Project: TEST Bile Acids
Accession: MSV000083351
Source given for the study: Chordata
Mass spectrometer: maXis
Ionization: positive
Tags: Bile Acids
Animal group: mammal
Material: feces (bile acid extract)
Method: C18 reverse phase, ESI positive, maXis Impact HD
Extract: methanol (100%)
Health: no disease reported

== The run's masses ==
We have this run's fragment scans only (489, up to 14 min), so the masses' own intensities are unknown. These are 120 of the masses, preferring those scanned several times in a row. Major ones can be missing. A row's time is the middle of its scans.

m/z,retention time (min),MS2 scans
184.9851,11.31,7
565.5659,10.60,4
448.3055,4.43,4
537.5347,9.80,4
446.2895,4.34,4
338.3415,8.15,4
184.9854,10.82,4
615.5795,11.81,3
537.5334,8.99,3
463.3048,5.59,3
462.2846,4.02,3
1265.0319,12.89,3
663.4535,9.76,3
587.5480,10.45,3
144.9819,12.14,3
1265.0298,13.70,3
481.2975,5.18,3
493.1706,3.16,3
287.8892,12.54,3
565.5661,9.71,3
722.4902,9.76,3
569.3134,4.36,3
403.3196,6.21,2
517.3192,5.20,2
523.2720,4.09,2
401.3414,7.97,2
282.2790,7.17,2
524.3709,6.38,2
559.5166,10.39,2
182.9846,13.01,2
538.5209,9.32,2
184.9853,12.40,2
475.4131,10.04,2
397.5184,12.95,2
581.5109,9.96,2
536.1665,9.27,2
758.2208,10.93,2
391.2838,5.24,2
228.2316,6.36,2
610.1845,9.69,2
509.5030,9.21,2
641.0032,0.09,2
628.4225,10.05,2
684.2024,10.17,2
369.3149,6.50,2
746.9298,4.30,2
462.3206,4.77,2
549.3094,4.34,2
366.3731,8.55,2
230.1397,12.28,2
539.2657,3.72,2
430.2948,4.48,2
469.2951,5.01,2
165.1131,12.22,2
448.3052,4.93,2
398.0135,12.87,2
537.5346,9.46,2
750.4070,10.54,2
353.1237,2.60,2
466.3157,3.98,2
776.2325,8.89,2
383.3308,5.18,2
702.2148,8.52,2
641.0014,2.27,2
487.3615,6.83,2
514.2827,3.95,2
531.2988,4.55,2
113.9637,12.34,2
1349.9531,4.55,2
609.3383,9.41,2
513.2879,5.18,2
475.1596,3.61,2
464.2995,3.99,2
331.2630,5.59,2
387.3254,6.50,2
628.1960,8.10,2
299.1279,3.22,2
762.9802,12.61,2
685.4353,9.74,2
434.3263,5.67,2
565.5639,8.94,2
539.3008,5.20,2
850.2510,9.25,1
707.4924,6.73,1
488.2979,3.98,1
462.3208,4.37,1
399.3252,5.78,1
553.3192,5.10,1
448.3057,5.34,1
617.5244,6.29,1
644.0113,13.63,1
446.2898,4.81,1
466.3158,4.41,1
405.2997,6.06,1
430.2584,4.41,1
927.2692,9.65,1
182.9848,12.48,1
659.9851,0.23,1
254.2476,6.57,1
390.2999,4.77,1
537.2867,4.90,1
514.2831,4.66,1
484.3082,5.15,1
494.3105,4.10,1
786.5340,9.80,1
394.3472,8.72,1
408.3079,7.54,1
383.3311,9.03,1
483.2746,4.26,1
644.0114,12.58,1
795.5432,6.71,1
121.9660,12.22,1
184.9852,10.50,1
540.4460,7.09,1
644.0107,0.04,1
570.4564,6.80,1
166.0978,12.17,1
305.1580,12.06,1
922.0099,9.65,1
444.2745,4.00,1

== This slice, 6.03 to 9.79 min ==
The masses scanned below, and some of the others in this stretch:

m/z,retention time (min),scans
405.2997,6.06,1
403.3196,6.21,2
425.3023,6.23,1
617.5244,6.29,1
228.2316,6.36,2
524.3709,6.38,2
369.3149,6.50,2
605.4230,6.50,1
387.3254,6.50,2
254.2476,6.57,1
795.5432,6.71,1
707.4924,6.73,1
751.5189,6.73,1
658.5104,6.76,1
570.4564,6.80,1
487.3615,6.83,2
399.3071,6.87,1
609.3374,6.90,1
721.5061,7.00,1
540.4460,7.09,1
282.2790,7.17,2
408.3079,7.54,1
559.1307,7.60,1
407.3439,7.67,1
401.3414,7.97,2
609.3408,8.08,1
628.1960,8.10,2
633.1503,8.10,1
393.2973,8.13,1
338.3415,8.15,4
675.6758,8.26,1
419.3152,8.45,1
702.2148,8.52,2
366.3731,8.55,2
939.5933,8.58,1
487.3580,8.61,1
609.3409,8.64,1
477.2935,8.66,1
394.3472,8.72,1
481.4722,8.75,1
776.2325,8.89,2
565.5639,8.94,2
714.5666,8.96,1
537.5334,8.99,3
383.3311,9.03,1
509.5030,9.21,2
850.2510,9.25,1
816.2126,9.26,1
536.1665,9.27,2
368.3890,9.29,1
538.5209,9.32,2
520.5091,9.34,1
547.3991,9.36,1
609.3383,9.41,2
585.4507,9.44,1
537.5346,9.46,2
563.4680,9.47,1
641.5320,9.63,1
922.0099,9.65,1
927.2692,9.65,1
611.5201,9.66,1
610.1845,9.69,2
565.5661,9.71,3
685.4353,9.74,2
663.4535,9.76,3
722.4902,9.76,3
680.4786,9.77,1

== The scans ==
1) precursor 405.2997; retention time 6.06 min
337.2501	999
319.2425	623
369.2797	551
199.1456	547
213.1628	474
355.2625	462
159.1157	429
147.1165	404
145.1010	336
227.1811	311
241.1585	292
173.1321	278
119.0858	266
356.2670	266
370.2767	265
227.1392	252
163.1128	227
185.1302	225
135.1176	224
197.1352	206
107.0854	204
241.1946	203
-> Ion formula C25H41O4+; adduct and structure open. A better scan would help confirm this.

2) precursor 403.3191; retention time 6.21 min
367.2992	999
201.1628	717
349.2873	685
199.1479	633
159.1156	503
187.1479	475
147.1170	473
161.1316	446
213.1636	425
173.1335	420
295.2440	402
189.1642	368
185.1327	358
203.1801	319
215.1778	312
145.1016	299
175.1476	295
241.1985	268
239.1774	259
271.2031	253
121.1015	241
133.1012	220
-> Ion formula C26H43O3+; adduct and structure open. Class: Steroids and steroid derivatives.
Annotated peaks: 121.1015 C9H13+ | 133.1012 C10H13+ | 145.1016 C11H13+ | 147.1170 C11H15+ | 159.1156 C12H15+ | 161.1316 C12H17+ | 175.1476 C13H19+ | 185.1327 C14H17+ | 187.1479 C14H19+ | 189.1642 C14H21+ | 199.1479 C15H19+ | 201.1628 C15H21+ | 213.1636 C16H21+ | 349.2873 C26H37+ (loss of 3 H2O) | 367.2992 C26H39O+ (loss of 2 H2O)

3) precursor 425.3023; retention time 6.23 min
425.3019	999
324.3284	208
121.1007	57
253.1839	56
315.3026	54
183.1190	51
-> Ion formula C26H42NaO3+; adduct and structure open. This ion alone may not settle the call.

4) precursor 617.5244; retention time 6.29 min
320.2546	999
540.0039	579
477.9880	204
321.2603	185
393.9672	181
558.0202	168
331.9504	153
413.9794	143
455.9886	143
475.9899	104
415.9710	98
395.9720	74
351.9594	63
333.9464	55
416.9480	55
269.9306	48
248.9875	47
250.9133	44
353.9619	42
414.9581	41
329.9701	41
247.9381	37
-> Tentative composition C36H70N2NaO4+. Some main peaks are unassigned, so the spectrum may be mixed.

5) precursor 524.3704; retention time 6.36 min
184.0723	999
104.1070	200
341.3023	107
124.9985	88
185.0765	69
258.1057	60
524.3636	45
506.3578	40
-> LPC 18:0, C26H54NO7P, [M+H]+; lysophosphatidylcholine by its class-specific fragments.
Annotated peaks: 104.1070 C5H14NO+ | 184.0723 C5H15NO4P+ | 506.3578 C26H53NO6P+ (loss of H2O)

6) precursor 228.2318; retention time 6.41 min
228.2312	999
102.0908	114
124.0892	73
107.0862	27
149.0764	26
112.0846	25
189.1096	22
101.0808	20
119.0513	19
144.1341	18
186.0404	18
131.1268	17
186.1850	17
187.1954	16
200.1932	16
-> C14H30NO+; most likely C14H29NO as [M+H]+. No structure assigned.

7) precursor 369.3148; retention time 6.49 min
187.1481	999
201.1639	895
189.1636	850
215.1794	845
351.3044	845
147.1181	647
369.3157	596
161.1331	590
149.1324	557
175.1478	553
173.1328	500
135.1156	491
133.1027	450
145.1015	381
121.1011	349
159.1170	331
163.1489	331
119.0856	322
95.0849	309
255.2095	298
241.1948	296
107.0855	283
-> Ion formula C26H41O+; adduct and structure open.
Annotated peaks: 95.0849 C7H11+ | 107.0855 C8H11+ | 119.0856 C9H11+ | 121.1011 C9H13+ | 145.1015 C11H13+ | 149.1324 C11H17+ | 159.1170 C12H15+ | 161.1331 C12H17+ | 173.1328 C13H17+ | 175.1478 C13H19+ | 187.1481 C14H19+ | 189.1636 C14H21+ | 201.1639 C15H21+ | 215.1794 C16H23+ | 241.1948 C18H25+ | 255.2095 C19H27+ | 351.3044 C26H39+ (loss of H2O) | 369.3157 C26H41O+ precursor

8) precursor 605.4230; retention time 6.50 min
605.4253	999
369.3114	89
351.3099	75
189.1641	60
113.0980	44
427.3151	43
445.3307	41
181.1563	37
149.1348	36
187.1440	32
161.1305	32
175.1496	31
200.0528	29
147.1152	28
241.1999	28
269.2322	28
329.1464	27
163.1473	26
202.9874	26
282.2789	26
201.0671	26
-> Ion formula C30H62NaO10+; adduct and structure open. This ion alone may not settle the call.

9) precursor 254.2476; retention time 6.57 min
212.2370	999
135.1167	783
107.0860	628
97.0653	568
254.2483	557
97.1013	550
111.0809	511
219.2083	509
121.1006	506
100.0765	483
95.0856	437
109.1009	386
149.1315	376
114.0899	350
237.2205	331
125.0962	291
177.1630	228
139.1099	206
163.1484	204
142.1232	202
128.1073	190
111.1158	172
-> Ion formula C16H32NO+; adduct and structure open.
Annotated peaks: 95.0856 C7H11+ | 97.0653 C6H9O+ | 97.1013 C7H13+ | 107.0860 C8H11+ | 109.1009 C8H13+ | 111.0809 C7H11O+ | 111.1158 C8H15+ | 121.1006 C9H13+ | 125.0962 C8H13O+ | 128.1073 C7H14NO+ | 135.1167 C10H15+ | 142.1232 C8H16NO+ | 177.1630 C13H21+ | 212.2370 C14H30N+ (loss of C2H2O) | 237.2205 C16H29O+ (loss of NH3) | 254.2483 C16H32NO+ precursor

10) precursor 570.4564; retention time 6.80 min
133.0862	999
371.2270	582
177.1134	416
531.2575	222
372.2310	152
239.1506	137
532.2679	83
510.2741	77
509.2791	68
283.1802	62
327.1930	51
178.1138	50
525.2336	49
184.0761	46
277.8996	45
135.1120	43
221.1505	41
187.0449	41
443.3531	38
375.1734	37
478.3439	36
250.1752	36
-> C29H64NO9+; most likely C29H60O9 as [M+NH4]+. No structure assigned.
Annotated peaks: 133.0862 C6H13O3+ | 187.0449 C4H11O8+ | 239.1506 C13H21NO3+• | 371.2270 C16H35O9+
Ranked candidates for C29H60O9 [M+NH4]+: CCCCCCCCCCCC(C)OCCOCCOCCOCCOCCOCCOCCOCCO (0.17) | CCCCCCCCCCCCCOCCOCCOCCOCCOCCOCCOCCOCCO (0.05) | none of these (0.78)

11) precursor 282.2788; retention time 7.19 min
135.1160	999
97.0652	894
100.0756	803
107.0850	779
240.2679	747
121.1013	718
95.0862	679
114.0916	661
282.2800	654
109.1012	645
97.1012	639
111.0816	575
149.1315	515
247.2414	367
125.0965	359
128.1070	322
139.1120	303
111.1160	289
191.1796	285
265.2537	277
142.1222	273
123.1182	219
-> C18H36NO+; most likely C18H35NO as [M+H]+. No structure assigned. Class: Fatty Acyls.
Annotated peaks: 95.0862 C7H11+ | 97.0652 C6H9O+ | 97.1012 C7H13+ | 100.0756 C5H10NO+ | 107.0850 C8H11+ | 109.1012 C8H13+ | 111.1160 C8H15+ | 114.0916 C6H12NO+ | 121.1013 C9H13+ | 125.0965 C8H13O+ | 128.1070 C7H14NO+ | 135.1160 C10H15+ | 139.1120 C9H15O+ | 142.1222 C8H16NO+ | 149.1315 C11H17+ | 240.2679 C16H34N+ (loss of C2H2O) | 247.2414 C18H31+ (loss of H2O + NH3) | 282.2800 C18H36NO+ precursor

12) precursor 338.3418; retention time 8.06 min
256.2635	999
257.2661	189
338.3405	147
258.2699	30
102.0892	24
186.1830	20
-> Tentatively N-cyclohexylhexadecanamide, CCCCCCCCCCCCCCCC(=O)NC1CCCCC1 or a related isomer (C22H43NO, [M+H]+). A better scan would help confirm this.
Annotated peaks: 256.2635 C16H34NO+ (loss of C6H10) | 338.3405 C22H44NO+ precursor

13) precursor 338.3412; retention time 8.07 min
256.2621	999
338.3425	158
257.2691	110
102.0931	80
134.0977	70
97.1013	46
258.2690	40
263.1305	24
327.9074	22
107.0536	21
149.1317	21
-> Ion formula C22H44NO+; adduct and structure open. A better scan would help confirm this.
Annotated peaks: 97.1013 C7H13+ | 256.2621 C16H34NO+ (loss of C6H10) | 338.3425 C22H44NO+ precursor
Ranked candidates for C22H43NO [M+H]+: N-cyclohexylhexadecanamide, CCCCCCCCCCCCCCCC(=O)NC1CCCCC1 (0.18) | none of these (0.82)

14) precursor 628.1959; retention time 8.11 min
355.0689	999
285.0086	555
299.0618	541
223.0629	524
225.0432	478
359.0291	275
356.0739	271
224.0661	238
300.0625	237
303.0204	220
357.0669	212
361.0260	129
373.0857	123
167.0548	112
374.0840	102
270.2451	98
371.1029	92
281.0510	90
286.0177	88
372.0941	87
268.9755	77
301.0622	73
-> Reads as siloxane background ion.

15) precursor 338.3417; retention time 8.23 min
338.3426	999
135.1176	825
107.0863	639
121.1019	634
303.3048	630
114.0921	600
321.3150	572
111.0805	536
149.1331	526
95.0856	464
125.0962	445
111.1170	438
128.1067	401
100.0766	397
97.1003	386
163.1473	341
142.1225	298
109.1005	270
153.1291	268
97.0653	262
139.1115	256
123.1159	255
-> Ion formula C22H44NO+; adduct and structure open. Class: Fatty Acyls.
Annotated peaks: 95.0856 C7H11+ | 97.0653 C6H9O+ | 97.1003 C7H13+ | 109.1005 C8H13+ | 111.0805 C7H11O+ | 111.1170 C8H15+ | 114.0921 C6H12NO+ | 121.1019 C9H13+ | 123.1159 C9H15+ | 125.0962 C8H13O+ | 128.1067 C7H14NO+ | 139.1115 C9H15O+ | 142.1225 C8H16NO+ | 149.1331 C11H17+ | 163.1473 C12H19+ | 303.3048 C22H39+ (loss of H2O + NH3) | 321.3150 C22H41O+ (loss of NH3) | 338.3426 C22H44NO+ precursor

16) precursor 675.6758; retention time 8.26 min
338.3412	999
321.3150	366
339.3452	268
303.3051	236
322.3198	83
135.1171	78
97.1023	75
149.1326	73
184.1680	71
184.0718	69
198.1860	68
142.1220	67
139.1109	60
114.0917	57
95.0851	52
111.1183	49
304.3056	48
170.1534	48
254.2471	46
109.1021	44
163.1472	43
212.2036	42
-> Ion formula C44H87N2O2+; adduct and structure open. Class: Fatty Acyls.
Annotated peaks: 95.0851 C7H11+ | 114.0917 C6H12NO+ | 135.1171 C10H15+ | 139.1109 C9H15O+ | 142.1220 C8H16NO+ | 149.1326 C11H17+ | 163.1472 C12H19+ | 170.1534 C10H20NO+ | 254.2471 C16H32NO+ | 303.3051 C22H39+ | 321.3150 C22H41O+ | 338.3412 C22H44NO+

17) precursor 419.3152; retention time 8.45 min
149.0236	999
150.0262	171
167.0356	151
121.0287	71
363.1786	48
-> C26H43O4+; most likely C26H42O4 as [M+H]+. No structure assigned.
Annotated peaks: 121.0287 C7H5O2+ | 149.0236 C8H5O3+
Ranked candidates for C26H42O4 [M+H]+: Dinonyl phthalate, CCCCCCCCCOC(=O)c1ccccc1C(=O)OCCCCCCCCC (0.12) | Diisononyl phthalate, CC(C)CCCCCCOC(=O)c1ccccc1C(=O)OCCCCCCC(C)C (0.07) | Octyl decyl phthalate, CCCCCCCCCCOC(=O)c1ccccc1C(=O)OCCCCCCCC (0.07) | Di(2-nonyl) phthalate, CCCCCCCC(C)OC(=O)c1ccccc1C(=O)OC(C)CCCCCCC (0.04) | none of these (0.70)

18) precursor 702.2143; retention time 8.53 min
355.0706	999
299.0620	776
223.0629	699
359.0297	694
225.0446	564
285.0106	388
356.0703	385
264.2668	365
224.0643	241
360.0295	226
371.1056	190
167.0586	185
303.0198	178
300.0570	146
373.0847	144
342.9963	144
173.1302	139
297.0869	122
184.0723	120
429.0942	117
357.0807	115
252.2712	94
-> Reads as siloxane background ion.

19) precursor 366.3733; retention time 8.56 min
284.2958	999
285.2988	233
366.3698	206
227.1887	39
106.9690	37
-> Ion formula C24H48NO+; adduct and structure open. A better scan would help confirm this.

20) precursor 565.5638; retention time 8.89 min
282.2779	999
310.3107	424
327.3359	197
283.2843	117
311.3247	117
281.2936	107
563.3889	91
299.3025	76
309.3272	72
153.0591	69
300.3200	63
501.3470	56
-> Likely N-[2-(hexadecanoylamino)ethyl]octadecanamide, CCCCCCCCCCCCCCCCCC(=O)NCCNC(=O)CCCCCCCCCCCCCCC or a close isomer (C36H72N2O2, [M+H]+).
Annotated peaks: 281.2936 C18H37N2+ | 282.2779 C18H36NO+ | 310.3107 C20H40NO+ | 327.3359 C20H43N2O+

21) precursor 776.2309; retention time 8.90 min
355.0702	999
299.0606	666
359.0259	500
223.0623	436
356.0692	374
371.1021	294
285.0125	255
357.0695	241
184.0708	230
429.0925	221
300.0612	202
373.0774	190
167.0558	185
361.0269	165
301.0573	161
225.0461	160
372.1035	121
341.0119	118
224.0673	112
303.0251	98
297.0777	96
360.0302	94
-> Reads as siloxane background ion.

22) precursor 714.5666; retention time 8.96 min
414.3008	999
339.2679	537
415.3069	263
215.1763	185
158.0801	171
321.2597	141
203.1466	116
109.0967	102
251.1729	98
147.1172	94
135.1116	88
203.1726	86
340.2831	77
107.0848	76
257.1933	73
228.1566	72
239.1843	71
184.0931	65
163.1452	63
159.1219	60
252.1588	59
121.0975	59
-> C44H76NO6+; most likely C44H75NO6 as [M+H]+. No structure assigned. Class: Steroids and steroid derivatives.
Annotated peaks: 107.0848 C8H11+ | 147.1172 C11H15+ | 158.0801 C7H12NO3+ | 252.1588 C14H22NO3+ | 339.2679 C24H35O+ | 340.2831 C20H38NO3+ | 414.3008 C26H40NO3+
Ranked candidates for C44H75NO6 [M+H]+: CCCCCCCCC=CCCCCCCCC(=O)OC1CCC2(C)C(CCC3C2CC(O)C2(C)C(C(C)CCC(=O)NCC(=O)O)CCC32)C1 (in silico) (0.14) | none of these (0.86)

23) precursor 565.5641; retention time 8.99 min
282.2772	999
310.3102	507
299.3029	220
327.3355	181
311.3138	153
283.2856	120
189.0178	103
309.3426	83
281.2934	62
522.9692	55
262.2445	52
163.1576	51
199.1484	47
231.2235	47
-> Ion formula C36H73N2O2+; adduct and structure open.

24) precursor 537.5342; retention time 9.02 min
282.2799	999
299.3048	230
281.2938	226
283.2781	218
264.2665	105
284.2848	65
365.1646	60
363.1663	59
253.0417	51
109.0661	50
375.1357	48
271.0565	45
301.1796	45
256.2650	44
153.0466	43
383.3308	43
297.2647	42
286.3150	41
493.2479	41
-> Ion formula C34H69N2O2+; adduct and structure open. A better scan would help confirm this.

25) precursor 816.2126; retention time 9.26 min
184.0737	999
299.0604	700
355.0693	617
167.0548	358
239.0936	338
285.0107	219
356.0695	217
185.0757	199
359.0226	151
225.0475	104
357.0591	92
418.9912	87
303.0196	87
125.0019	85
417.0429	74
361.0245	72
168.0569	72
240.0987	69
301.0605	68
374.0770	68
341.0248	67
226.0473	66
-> Reads as siloxane background ion.

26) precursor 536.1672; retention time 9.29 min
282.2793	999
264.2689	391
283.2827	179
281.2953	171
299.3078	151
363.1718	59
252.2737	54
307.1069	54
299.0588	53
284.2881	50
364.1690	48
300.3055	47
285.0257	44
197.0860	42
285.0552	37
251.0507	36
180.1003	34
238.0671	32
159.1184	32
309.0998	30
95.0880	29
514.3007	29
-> Reads as siloxane background ion. A better scan would help confirm this.

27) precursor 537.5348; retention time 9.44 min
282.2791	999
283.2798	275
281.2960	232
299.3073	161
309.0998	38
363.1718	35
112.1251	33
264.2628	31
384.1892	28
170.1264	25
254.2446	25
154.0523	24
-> Tentatively N-(1-amino-3-hydroxyoctadec-4-en-2-yl)hexadecanamide, CCCCCCCCCCCCCC=CC(O)C(CN)NC(=O)CCCCCCCCCCCCCCC or a related isomer (C34H68N2O2, [M+H]+). A better scan would help confirm this.
Annotated peaks: 282.2791 C18H36NO+

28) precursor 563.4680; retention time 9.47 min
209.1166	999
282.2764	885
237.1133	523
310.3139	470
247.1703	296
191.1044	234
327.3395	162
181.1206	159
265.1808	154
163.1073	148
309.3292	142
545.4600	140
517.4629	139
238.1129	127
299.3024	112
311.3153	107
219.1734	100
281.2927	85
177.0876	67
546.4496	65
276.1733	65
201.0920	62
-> Mass differences fit CH2O2 to 517.4629. Fragments with one fitting formula: 163.1073 C6H15N2O3+.

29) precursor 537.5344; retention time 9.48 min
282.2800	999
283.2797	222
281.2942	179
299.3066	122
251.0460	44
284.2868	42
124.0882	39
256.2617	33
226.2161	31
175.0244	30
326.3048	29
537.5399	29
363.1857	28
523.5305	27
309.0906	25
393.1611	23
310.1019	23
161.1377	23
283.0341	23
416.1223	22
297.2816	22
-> Tentative composition C34H69N2O2+. A better scan would help confirm this.

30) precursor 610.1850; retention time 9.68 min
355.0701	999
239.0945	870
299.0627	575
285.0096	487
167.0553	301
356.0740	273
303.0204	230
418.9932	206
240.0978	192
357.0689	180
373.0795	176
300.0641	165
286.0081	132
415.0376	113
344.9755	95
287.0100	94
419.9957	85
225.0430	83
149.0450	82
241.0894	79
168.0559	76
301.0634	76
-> Reads as siloxane background ion. A better scan would help confirm this.

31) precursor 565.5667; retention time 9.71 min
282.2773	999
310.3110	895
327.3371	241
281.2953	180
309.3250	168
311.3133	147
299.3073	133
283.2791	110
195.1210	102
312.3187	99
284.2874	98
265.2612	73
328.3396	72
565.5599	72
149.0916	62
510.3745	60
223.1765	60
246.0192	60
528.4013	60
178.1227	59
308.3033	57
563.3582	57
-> Ion formula C36H73N2O2+; adduct and structure open. A better scan would help confirm this.

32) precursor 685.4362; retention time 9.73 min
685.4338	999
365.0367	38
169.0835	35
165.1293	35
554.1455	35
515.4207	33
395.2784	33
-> Ion formula C42H63NaO4P+; adduct and structure open. This ion alone may not settle the call.

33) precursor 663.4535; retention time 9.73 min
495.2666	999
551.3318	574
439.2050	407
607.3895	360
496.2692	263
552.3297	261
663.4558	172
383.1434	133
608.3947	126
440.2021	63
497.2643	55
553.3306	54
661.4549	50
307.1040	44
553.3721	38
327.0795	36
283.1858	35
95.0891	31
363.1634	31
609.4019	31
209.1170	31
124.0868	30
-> Tentative composition C42H64O4P+. This ion alone may not settle the call.

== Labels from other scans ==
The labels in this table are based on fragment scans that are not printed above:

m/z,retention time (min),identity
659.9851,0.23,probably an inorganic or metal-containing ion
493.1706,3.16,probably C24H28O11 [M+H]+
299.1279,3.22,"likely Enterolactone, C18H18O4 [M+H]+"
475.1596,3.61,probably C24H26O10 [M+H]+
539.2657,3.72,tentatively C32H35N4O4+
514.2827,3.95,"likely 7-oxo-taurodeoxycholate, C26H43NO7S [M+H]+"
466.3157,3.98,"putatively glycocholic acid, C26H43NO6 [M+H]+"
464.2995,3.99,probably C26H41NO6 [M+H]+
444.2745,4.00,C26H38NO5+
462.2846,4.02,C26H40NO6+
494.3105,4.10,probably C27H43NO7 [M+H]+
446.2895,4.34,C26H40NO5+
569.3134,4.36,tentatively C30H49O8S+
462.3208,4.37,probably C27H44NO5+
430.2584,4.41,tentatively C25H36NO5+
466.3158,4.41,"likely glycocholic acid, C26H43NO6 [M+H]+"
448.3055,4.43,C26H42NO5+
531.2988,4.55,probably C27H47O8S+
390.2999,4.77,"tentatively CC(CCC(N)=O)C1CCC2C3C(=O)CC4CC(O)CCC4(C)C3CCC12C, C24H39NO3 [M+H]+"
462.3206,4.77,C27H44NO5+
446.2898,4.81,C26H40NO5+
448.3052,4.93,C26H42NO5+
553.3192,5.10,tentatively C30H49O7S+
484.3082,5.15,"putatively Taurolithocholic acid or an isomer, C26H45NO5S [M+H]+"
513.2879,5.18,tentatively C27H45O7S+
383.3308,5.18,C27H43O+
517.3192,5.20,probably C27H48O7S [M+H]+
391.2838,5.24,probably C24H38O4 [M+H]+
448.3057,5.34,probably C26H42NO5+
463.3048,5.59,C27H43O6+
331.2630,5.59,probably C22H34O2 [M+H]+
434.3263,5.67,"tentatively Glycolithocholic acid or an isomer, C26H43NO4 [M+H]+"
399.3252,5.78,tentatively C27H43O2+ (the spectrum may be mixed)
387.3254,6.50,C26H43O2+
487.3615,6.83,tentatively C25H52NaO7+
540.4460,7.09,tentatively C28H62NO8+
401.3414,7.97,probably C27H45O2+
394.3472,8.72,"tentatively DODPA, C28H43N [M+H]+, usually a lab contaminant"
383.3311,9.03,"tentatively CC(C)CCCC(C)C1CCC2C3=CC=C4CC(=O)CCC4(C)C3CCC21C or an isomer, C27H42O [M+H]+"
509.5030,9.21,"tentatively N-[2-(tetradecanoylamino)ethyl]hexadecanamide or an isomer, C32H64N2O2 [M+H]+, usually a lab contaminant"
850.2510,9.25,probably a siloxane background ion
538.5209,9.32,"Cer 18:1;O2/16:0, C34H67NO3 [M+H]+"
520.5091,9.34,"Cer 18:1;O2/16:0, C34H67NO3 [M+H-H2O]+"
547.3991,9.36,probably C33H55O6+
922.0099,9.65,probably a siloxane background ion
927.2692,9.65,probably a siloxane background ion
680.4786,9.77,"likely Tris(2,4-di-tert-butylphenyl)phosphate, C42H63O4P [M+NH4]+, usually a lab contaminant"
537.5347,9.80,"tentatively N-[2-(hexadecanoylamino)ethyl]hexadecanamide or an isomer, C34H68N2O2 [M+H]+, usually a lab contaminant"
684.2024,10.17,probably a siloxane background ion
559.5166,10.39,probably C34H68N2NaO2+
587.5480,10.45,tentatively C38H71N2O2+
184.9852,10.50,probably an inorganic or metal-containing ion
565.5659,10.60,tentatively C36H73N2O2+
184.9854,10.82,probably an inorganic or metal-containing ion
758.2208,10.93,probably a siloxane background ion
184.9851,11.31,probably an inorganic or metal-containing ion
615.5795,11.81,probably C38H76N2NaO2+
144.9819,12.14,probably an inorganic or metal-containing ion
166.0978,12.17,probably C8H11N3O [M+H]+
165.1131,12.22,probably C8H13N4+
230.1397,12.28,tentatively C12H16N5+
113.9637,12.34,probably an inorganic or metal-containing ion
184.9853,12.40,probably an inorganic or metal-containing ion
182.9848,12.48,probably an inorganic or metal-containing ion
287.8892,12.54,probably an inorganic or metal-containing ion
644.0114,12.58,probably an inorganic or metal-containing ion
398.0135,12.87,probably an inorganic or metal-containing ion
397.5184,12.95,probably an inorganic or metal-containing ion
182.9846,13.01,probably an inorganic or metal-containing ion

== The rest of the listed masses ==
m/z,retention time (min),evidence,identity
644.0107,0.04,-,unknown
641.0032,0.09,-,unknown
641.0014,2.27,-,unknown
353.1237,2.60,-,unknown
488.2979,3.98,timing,probably [M+Na]+ of the molecule that gives 466.3157 (putatively glycocholic acid)
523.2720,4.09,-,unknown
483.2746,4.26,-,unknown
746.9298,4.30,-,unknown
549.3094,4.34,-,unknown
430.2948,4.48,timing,probably [M+H-2H2O]+ of the molecule that gives 466.3158 (likely glycocholic acid)
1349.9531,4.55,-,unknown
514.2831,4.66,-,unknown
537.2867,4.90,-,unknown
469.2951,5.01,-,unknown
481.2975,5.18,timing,probably [M+H-2H2O]+ of the molecule that gives 517.3192 (C27H48O7S)
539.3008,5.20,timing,probably [M+Na]+ of the molecule that gives 517.3192 (C27H48O7S)
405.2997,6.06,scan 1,probably C25H41O4+
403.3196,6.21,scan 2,C26H43O3+
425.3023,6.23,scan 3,probably C26H42NaO3+
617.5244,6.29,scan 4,tentatively C36H70N2NaO4+ (the spectrum may be mixed)
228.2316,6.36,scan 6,probably C14H29NO [M+H]+
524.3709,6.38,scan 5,"LPC 18:0, C26H54NO7P [M+H]+"
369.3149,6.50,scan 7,C26H41O+
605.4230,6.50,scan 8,probably C30H62NaO10+
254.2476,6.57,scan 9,C16H32NO+
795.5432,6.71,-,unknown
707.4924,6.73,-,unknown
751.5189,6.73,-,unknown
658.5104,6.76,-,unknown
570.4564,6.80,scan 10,probably C29H60O9 [M+NH4]+
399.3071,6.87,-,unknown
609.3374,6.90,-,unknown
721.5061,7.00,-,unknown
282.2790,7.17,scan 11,probably C18H35NO [M+H]+
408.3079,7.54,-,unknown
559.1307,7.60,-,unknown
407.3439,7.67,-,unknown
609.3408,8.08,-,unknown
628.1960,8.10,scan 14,probably a siloxane background ion
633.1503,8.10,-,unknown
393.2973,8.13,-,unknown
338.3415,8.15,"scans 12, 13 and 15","tentatively N-cyclohexylhexadecanamide or an isomer, C22H43NO [M+H]+, usually a lab contaminant"
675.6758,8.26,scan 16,C44H87N2O2+
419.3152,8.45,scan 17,probably C26H42O4 [M+H]+
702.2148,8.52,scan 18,probably a siloxane background ion
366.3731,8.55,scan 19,probably C24H48NO+
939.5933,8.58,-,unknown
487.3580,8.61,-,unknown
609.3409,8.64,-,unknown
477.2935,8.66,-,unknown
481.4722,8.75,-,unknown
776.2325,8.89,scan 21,probably a siloxane background ion
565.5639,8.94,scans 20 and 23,"likely N-[2-(hexadecanoylamino)ethyl]octadecanamide or an isomer, C36H72N2O2 [M+H]+, usually a lab contaminant"
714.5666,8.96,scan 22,probably C44H75NO6 [M+H]+
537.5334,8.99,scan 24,probably C34H69N2O2+
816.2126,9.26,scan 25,probably a siloxane background ion
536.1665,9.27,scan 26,probably a siloxane background ion
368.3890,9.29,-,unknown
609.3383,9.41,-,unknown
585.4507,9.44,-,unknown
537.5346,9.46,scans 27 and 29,"tentatively N-(1-amino-3-hydroxyoctadec-4-en-2-yl)hexadecanamide or an isomer, C34H68N2O2 [M+H]+"
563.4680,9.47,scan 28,unknown
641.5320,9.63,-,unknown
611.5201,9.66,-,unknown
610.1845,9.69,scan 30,probably a siloxane background ion
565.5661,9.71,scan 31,probably C36H73N2O2+
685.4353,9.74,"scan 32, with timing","probably [M+Na]+ of the molecule that gives 680.4786 (likely Tris(2,4-di-tert-butylphenyl)phosphate), usually a lab contaminant"
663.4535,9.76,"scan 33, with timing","probably [M+H]+ of the molecule that gives 680.4786 (likely Tris(2,4-di-tert-butylphenyl)phosphate), usually a lab contaminant"
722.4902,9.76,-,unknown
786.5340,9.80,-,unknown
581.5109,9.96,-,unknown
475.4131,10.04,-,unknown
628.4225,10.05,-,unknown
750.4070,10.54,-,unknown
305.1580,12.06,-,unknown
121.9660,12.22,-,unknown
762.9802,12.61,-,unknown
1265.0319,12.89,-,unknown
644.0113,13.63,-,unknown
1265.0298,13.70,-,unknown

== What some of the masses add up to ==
- At 3.98 min, 2 masses probably come from one molecule, putatively glycocholic acid (C26H43NO6): 466.3157 [M+H]+ and 488.2979 [M+Na]+.
- At 4.41 min, 2 masses probably come from one molecule, likely glycocholic acid (C26H43NO6): 466.3158 [M+H]+ and 430.2948 [M+H-2H2O]+.
- At 5.20 min, 3 masses probably come from one molecule, C27H48O7S: 517.3192 [M+H]+, 539.3008 [M+Na]+ and 481.2975 [M+H-2H2O]+.
- At 9.77 min, 3 masses probably come from one molecule, likely Tris(2,4-di-tert-butylphenyl)phosphate (C42H63O4P), usually a lab contaminant: 680.4786 [M+NH4]+, 663.4535 [M+H]+ and 685.4353 [M+Na]+.